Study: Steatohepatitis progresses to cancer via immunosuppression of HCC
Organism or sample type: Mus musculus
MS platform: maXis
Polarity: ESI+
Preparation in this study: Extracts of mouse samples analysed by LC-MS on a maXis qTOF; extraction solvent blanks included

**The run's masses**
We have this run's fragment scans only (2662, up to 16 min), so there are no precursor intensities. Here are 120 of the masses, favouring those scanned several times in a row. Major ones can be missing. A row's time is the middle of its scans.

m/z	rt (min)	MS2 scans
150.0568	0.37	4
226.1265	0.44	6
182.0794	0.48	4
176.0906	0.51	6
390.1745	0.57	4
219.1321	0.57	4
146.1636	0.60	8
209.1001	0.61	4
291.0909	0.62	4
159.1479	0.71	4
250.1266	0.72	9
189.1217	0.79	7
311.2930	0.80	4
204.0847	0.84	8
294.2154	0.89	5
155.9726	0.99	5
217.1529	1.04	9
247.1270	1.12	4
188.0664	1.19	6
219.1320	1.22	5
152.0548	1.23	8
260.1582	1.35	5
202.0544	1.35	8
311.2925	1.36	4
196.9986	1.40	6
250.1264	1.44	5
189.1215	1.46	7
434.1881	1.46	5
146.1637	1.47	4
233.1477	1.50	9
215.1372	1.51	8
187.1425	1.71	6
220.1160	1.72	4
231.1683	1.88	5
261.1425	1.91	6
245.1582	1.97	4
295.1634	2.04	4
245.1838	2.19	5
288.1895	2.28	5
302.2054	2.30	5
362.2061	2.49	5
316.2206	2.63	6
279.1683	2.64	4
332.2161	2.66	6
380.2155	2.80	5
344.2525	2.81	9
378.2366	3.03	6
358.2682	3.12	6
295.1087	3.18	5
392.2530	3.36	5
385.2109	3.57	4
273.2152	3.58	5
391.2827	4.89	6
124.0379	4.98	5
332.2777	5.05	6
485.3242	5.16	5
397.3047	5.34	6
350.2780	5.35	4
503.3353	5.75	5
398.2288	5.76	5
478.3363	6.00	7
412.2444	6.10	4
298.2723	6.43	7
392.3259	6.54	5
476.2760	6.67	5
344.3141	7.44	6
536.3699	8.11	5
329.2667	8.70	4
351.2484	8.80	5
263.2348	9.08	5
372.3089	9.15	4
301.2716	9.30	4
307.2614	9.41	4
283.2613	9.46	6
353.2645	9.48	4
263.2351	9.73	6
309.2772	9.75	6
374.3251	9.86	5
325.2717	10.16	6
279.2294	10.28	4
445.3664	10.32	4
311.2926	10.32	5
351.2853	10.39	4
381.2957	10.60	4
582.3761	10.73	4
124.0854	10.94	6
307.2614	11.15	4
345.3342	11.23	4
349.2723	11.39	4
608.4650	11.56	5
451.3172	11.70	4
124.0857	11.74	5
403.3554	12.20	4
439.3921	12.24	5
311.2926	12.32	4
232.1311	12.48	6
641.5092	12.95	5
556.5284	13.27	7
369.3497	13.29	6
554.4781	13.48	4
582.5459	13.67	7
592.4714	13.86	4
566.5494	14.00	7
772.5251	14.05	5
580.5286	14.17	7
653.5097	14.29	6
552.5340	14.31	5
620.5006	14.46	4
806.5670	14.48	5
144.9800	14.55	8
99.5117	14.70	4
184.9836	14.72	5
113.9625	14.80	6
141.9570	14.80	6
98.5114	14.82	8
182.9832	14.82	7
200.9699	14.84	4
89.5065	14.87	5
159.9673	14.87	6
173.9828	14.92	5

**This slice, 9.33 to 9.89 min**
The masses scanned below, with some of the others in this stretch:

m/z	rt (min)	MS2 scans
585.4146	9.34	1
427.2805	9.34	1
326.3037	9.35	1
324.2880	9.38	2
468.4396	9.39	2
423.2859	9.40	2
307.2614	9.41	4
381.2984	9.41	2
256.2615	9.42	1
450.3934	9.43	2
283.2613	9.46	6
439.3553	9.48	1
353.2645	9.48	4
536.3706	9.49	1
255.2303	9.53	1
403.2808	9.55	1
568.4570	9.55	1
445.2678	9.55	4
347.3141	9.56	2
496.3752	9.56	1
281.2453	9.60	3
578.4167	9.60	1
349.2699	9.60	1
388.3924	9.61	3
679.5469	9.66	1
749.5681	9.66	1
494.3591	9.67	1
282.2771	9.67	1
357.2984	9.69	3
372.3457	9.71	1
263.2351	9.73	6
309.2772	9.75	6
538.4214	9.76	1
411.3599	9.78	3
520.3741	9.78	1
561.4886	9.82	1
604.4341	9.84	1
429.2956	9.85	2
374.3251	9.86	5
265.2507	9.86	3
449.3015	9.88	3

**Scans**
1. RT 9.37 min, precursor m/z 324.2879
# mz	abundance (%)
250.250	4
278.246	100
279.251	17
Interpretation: Ion formula probably C20H38NO2+.
Fragment ions:
  250.250 C17H32N+
  278.246 C18H32NO+
Ranked candidates for C20H37NO2 [M+H]+:
  ethyl 17-cyanoheptadecanoate, CCOC(=O)CCCCCCCCCCCCCCCCC#N, p=10%
  not listed, p=90%

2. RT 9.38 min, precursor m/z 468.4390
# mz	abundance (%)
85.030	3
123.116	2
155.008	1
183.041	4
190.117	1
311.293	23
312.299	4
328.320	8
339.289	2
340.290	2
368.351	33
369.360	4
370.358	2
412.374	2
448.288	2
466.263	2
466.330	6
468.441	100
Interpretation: [M+H]+ of C29H57NO3; a weak lead is CCCCCCCCCCCCCCCCCC(=O)OCCN1C(C)(C)CC(O)CC1(C)C or something close to it.
Fragment ions:
  123.116 C9H15+
  311.293 C20H39O2+
  328.320 C20H42NO2+
  339.289 C21H39O3+
  368.351 C23H46NO2+
  412.374 C25H50NO3+
  468.441 precursor

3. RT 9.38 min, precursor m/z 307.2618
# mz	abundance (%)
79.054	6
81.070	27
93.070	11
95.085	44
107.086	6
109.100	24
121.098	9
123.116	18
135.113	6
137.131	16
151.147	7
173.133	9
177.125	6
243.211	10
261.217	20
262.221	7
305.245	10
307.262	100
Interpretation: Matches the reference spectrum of FA 18:3 ethyl ester: C20H34O2, ion [M+H]+. (fatty acid ester).
Fragment ions:
  79.054 C6H7+
  81.070 C6H9+
  93.070 C7H9+
  95.085 C7H11+
  107.086 C8H11+
  109.100 C8H13+
  123.116 C9H15+
  137.131 C10H17+
  151.147 C11H19+
  177.125 C12H17O+
  243.211 C18H27+
  261.217 C18H29O+
  307.262 precursor

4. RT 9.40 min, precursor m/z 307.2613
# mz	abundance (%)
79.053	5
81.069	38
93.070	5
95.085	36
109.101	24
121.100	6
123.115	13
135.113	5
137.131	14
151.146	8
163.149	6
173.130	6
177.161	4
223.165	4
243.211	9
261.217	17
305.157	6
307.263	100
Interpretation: FA 18:3 ethyl ester, C20H34O2, [M+H]+ (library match). Belongs to fatty acid ester.
Fragment ions:
  79.053 C6H7+
  81.069 C6H9+
  93.070 C7H9+
  95.085 C7H11+
  109.101 C8H13+
  121.100 C9H13+
  123.115 C9H15+
  137.131 C10H17+
  151.146 C11H19+
  177.161 C13H21+
  243.211 C18H27+
  261.217 C18H29O+
  307.263 precursor

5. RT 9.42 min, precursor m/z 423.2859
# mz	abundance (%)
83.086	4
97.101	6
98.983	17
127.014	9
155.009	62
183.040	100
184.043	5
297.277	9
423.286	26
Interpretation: Ion formula probably C21H44O6P+. This scan alone may not settle the call.
Fragment ions:
  83.086 C6H11+
  97.101 C7H13+
  98.983 H4O4P+
  127.014 C2H8O4P+
  155.009 C3H8O5P+
  183.040 C5H12O5P+
  297.277 C19H37O2+
  423.286 precursor

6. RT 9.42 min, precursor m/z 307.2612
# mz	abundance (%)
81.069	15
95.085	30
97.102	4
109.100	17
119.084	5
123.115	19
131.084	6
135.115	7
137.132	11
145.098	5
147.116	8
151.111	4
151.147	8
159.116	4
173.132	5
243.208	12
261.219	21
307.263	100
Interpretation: FA 18:3 ethyl ester, C20H34O2, [M+H]+ (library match). Compound class: fatty acid ester.
Fragment ions:
  81.069 C6H9+
  95.085 C7H11+
  97.102 C7H13+
  109.100 C8H13+
  119.084 C9H11+
  123.115 C9H15+
  131.084 C10H11+
  135.115 C10H15+
  137.132 C10H17+
  145.098 C11H13+
  147.116 C11H15+
  151.111 C10H15O+
  151.147 C11H19+
  159.116 C12H15+
  243.208 C18H27+
  261.219 C18H29O+
  307.263 precursor

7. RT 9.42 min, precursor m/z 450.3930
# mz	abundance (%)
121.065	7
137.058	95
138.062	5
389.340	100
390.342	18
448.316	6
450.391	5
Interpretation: Ion formula probably C28H52NO3+. This scan alone may not settle the call.
Fragment ions:
  121.065 C8H9O+
  137.058 C8H9O2+
  389.340 C26H45O2+
  450.391 precursor

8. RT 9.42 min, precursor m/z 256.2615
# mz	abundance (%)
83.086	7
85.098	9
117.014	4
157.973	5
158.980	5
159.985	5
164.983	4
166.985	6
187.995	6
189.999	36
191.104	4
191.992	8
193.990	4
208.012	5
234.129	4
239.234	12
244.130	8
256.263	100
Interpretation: Ion formula probably C16H34NO+. This scan alone may not settle the call.

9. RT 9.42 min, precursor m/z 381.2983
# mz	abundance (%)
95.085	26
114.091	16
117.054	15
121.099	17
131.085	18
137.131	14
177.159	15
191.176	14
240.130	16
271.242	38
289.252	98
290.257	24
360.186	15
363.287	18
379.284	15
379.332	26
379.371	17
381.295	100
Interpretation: The ion is C23H41O4+.
Fragment ions:
  95.085 C7H11+
  117.054 C5H9O3+
  121.099 C9H13+
  131.085 C10H11+
  137.131 C10H17+
  191.176 C14H23+
  271.242 C20H31+
  289.252 C20H33O+
  363.287 C23H39O3+
  381.295 precursor

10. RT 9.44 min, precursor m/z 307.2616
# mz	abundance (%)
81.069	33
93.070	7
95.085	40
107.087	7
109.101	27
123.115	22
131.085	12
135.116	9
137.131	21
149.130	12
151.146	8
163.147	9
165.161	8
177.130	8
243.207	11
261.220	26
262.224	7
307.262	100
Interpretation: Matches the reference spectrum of FA 18:3 ethyl ester: C20H34O2, ion [M+H]+. Class: fatty acid ester.
Fragment ions:
  81.069 C6H9+
  93.070 C7H9+
  95.085 C7H11+
  109.101 C8H13+
  123.115 C9H15+
  131.085 C10H11+
  135.116 C10H15+
  137.131 C10H17+
  149.130 C11H17+
  151.146 C11H19+
  163.147 C12H19+
  165.161 C12H21+
  243.207 C18H27+
  261.220 C18H29O+
  307.262 precursor

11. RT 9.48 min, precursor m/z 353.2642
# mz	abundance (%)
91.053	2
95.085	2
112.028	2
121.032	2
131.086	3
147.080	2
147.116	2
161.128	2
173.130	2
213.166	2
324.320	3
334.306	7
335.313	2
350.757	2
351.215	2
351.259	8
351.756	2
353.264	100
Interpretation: Ion formula probably C21H37O4+. This scan alone may not settle the call.

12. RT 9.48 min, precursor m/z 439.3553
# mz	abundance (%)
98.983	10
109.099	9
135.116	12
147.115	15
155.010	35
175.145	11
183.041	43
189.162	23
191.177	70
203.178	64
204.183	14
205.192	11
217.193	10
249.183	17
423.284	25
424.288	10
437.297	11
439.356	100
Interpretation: The ion is C30H47O2+. Likely class: Prenol lipids.
Fragment ions:
  109.099 C8H13+
  135.116 C10H15+
  147.115 C11H15+
  175.145 C13H19+
  189.162 C14H21+
  191.177 C14H23+
  203.178 C15H23+
  205.192 C15H25+
  217.193 C16H25+
  249.183 C16H25O2+
  439.356 precursor

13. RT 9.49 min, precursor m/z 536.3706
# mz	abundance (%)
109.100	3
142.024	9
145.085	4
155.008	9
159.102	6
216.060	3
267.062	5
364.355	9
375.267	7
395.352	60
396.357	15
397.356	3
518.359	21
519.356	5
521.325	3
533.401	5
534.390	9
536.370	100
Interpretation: lysophosphatidylethanolamine; LPE 22:1; C27H54NO7P; [M+H]+.
Fragment ions:
  109.100 C8H13+
  142.024 C2H9NO4P+
  145.085 C7H13O3+
  155.008 C3H8O5P+
  159.102 C8H15O3+
  216.060 C5H15NO6P+
  364.355 C24H46NO+
  395.352 C25H47O3+
  518.359 C27H53NO6P+
  536.370 precursor

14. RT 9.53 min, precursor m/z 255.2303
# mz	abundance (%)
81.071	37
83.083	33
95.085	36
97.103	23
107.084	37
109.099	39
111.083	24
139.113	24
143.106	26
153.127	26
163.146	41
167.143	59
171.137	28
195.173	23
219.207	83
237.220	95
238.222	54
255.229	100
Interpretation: The ion is C16H31O2+.
Fragment ions:
  83.083 C6H11+
  95.085 C7H11+
  107.084 C8H11+
  109.099 C8H13+
  143.106 C8H15O2+
  153.127 C10H17O+
  167.143 C11H19O+
  171.137 C10H19O2+
  195.173 C13H23O+
  219.207 C16H27+
  237.220 C16H29O+
  255.229 precursor

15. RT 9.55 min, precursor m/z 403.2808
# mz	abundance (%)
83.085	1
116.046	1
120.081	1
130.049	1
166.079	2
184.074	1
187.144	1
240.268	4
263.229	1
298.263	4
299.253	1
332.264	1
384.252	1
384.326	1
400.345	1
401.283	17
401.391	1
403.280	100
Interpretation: Ion formula probably C23H40NaO4+. Another ion of the same compound would help confirm this.

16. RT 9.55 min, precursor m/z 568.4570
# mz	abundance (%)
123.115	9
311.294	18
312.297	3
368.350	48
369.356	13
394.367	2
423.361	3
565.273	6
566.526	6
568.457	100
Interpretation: Ion C33H62NO6+, likely [M+H]+ of C33H61NO6; structure open.
Fragment ions:
  123.115 C9H15+
  311.294 C20H39O2+
  368.350 C23H46NO2+
  394.367 C25H48NO2+
  423.361 C30H47O+
  568.457 precursor
Ranked candidates for C33H61NO6 [M+H]+:
  CCCCCCCCCCCCCCCCCC(=O)OCCN1C(C)(C)CC(OC(=O)CCC(=O)O)CC1(C)C (in silico), p=22%
  not listed, p=78%

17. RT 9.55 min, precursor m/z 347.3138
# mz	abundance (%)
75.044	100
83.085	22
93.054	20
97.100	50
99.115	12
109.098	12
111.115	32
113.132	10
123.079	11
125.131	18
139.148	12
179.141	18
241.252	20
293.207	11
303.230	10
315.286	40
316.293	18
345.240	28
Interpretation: Ion formula probably C20H43O4+.
Fragment ions:
  75.044 C3H7O2+
  83.085 C6H11+
  93.054 C3H9O3+
  97.100 C7H13+
  99.115 C7H15+
  111.115 C8H15+
  113.132 C8H17+
  123.079 C8H11O+
  125.131 C9H17+
  139.148 C10H19+
  179.141 C12H19O+
  241.252 C16H33O+
  315.286 C19H39O3+
Ranked candidates for C20H42O4 [M+H]+:
  1-O-(2R-methoxy-hexadecyl)-glycerol, CCCCCCCCCCCCCCC(COCC(O)CO)OC, p=15%
  3-(1-methoxyhexadecoxy)propane-1,2-diol, CCCCCCCCCCCCCCCC(OC)OCC(O)CO, p=13%
  3-(2-hydroxyheptadecoxy)propane-1,2-diol, CCCCCCCCCCCCCCCC(O)COCC(O)CO, p=9%
  not listed, p=63%

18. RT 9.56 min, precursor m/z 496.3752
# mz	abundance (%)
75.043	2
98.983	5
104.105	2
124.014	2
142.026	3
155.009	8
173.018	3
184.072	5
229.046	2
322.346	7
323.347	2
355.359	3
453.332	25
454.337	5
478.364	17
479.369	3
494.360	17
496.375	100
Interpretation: The ion is C25H55NO6P+. Likely class: Glycerophospholipids.
Fragment ions:
  75.043 C3H7O2+
  98.983 H4O4P+
  104.105 C5H14NO+
  124.014 C2H7NO3P+
  155.009 C3H8O5P+
  173.018 C3H10O6P+
  322.346 C22H44N+
  453.332 C23H50O6P+
  478.364 C25H53NO5P+
  496.375 precursor

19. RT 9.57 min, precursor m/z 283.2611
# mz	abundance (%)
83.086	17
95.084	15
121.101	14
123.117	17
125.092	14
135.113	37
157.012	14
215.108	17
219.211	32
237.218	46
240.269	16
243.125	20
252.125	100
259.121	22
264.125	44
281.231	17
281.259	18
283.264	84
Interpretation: Ion formula probably C18H35O2+. Some main peaks are unassigned, so the spectrum may be mixed.

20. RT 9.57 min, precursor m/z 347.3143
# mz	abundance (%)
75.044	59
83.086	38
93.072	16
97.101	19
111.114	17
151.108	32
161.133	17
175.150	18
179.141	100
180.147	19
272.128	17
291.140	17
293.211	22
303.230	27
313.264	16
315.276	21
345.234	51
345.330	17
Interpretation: Small ions: 111.114 C8H15+, 97.101 C7H13+, 83.086 C6H11+, 75.044 C3H7O2+.

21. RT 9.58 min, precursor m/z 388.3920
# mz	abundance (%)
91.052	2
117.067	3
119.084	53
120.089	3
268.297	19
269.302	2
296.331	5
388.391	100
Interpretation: The ion is C27H50N+.
Fragment ions:
  91.052 C7H7+
  117.067 C9H9+
  119.084 C9H11+
  268.297 C18H38N+
  296.331 C20H42N+
  388.391 precursor

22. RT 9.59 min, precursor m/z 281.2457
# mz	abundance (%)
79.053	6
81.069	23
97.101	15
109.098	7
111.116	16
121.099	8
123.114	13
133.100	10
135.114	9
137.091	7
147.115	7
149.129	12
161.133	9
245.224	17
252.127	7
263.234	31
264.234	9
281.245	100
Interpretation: The ion is C18H33O2+. Likely class: Fatty Acyls.
Fragment ions:
  79.053 C6H7+
  81.069 C6H9+
  97.101 C7H13+
  111.116 C8H15+
  121.099 C9H13+
  123.114 C9H15+
  133.100 C10H13+
  147.115 C11H15+
  245.224 C18H29+
  263.234 C18H31O+
  281.245 precursor

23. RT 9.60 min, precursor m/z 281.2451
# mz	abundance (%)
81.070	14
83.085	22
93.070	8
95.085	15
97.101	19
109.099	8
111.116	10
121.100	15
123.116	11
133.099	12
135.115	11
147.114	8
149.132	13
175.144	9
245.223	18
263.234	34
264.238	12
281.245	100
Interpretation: The ion is C18H33O2+. Likely class: Fatty Acyls.
Fragment ions:
  81.070 C6H9+
  83.085 C6H11+
  93.070 C7H9+
  95.085 C7H11+
  97.101 C7H13+
  109.099 C8H13+
  111.116 C8H15+
  121.100 C9H13+
  123.116 C9H15+
  133.099 C10H13+
  135.115 C10H15+
  149.132 C11H17+
  245.223 C18H29+
  263.234 C18H31O+
  281.245 precursor

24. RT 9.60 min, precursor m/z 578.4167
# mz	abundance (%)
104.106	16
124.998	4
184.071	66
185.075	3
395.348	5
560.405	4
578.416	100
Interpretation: Level 3: LPC 22:1 | C30H60NO7P | [M+H]+.
Fragment ions:
  104.106 C5H14NO+
  124.998 C2H6O4P+
  184.071 C5H15NO4P+
  395.348 C25H47O3+
  560.405 C30H59NO6P+

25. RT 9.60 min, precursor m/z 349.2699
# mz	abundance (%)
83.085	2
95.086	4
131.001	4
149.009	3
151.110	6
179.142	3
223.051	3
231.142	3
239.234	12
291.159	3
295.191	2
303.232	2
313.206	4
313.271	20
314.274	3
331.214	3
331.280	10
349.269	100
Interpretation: Ion formula probably C20H38NaO3+. Another ion of the same compound would help confirm this.
Fragment ions:
  83.085 C6H11+
  95.086 C7H11+
  151.110 C10H15O+
  179.142 C12H19O+
  239.234 C16H31O+
  313.271 C19H37O3+
  349.269 precursor

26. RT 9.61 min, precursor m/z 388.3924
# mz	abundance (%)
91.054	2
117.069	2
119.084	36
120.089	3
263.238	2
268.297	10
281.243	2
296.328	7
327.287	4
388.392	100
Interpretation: The ion is C27H50N+.
Fragment ions:
  91.054 C7H7+
  117.069 C9H9+
  119.084 C9H11+
  268.297 C18H38N+
  296.328 C20H42N+
  388.392 precursor

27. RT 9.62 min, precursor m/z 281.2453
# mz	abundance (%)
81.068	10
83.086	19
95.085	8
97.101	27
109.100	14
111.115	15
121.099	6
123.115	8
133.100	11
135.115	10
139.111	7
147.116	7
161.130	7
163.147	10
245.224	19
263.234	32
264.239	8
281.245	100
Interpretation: Ion C18H33O2+, likely [M+H]+ of C18H32O2; structure open. Likely class: Fatty Acyls.
Fragment ions:
  81.068 C6H9+
  83.086 C6H11+
  95.085 C7H11+
  97.101 C7H13+
  109.100 C8H13+
  111.115 C8H15+
  121.099 C9H13+
  123.115 C9H15+
  133.100 C10H13+
  135.115 C10H15+
  139.111 C9H15O+
  147.116 C11H15+
  163.147 C12H19+
  245.224 C18H29+
  263.234 C18H31O+
  281.245 precursor

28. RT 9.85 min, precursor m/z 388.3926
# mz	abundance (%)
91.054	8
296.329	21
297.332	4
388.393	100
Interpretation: [M]+ of C27H50N: N-Benzyldimethylstearyl ammonium, CCCCCCCCCCCCCCCCCC[N+](C)(C)Cc1ccccc1, or an isomer much like it. Likely class: Benzene and substituted derivatives.
Fragment ions:
  91.054 C7H7+
  296.329 C20H42N+
  388.393 precursor

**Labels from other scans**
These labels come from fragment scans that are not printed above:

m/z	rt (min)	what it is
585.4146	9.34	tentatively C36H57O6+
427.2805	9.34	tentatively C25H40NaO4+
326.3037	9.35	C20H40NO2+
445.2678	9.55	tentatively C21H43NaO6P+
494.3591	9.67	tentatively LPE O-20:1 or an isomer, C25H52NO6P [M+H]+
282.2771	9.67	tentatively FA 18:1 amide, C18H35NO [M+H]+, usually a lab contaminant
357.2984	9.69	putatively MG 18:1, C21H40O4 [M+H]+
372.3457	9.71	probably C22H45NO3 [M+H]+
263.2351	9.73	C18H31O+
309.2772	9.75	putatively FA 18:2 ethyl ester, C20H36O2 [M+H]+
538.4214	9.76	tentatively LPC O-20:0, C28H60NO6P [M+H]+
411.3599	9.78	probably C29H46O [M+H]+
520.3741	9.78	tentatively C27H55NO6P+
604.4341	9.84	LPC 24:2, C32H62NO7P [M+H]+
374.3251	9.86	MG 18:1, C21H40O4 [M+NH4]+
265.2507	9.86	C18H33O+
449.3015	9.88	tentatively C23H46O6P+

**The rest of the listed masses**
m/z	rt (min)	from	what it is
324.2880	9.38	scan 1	tentatively C20H38NO2+
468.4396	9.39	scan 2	tentatively CCCCCCCCCCCCCCCCCC(=O)OCCN1C(C)(C)CC(O)CC1(C)C or an isomer, C29H57NO3 [M+H]+, usually a lab contaminant
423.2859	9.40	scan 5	tentatively C21H44O6P+
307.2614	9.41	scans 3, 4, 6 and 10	putatively FA 18:3 ethyl ester, C20H34O2 [M+H]+
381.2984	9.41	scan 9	C23H41O4+
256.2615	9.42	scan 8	tentatively C16H34NO+
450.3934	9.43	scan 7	tentatively C28H52NO3+
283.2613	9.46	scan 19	tentatively C18H35O2+ (the spectrum may be mixed)
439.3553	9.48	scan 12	C30H47O2+
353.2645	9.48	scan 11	tentatively C21H37O4+
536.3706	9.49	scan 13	LPE 22:1, C27H54NO7P [M+H]+
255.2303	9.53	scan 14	C16H31O2+
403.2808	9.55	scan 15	tentatively C23H40NaO4+
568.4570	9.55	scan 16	probably C33H61NO6 [M+H]+
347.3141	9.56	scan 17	tentatively C20H43O4+
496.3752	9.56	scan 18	C25H55NO6P+
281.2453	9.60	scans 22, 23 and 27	probably C18H32O2 [M+H]+
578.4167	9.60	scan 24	LPC 22:1, C30H60NO7P [M+H]+
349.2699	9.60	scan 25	tentatively C20H38NaO3+
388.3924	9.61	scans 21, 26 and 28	N-Benzyldimethylstearyl ammonium or an isomer, C27H50N [M]+, usually a lab contaminant
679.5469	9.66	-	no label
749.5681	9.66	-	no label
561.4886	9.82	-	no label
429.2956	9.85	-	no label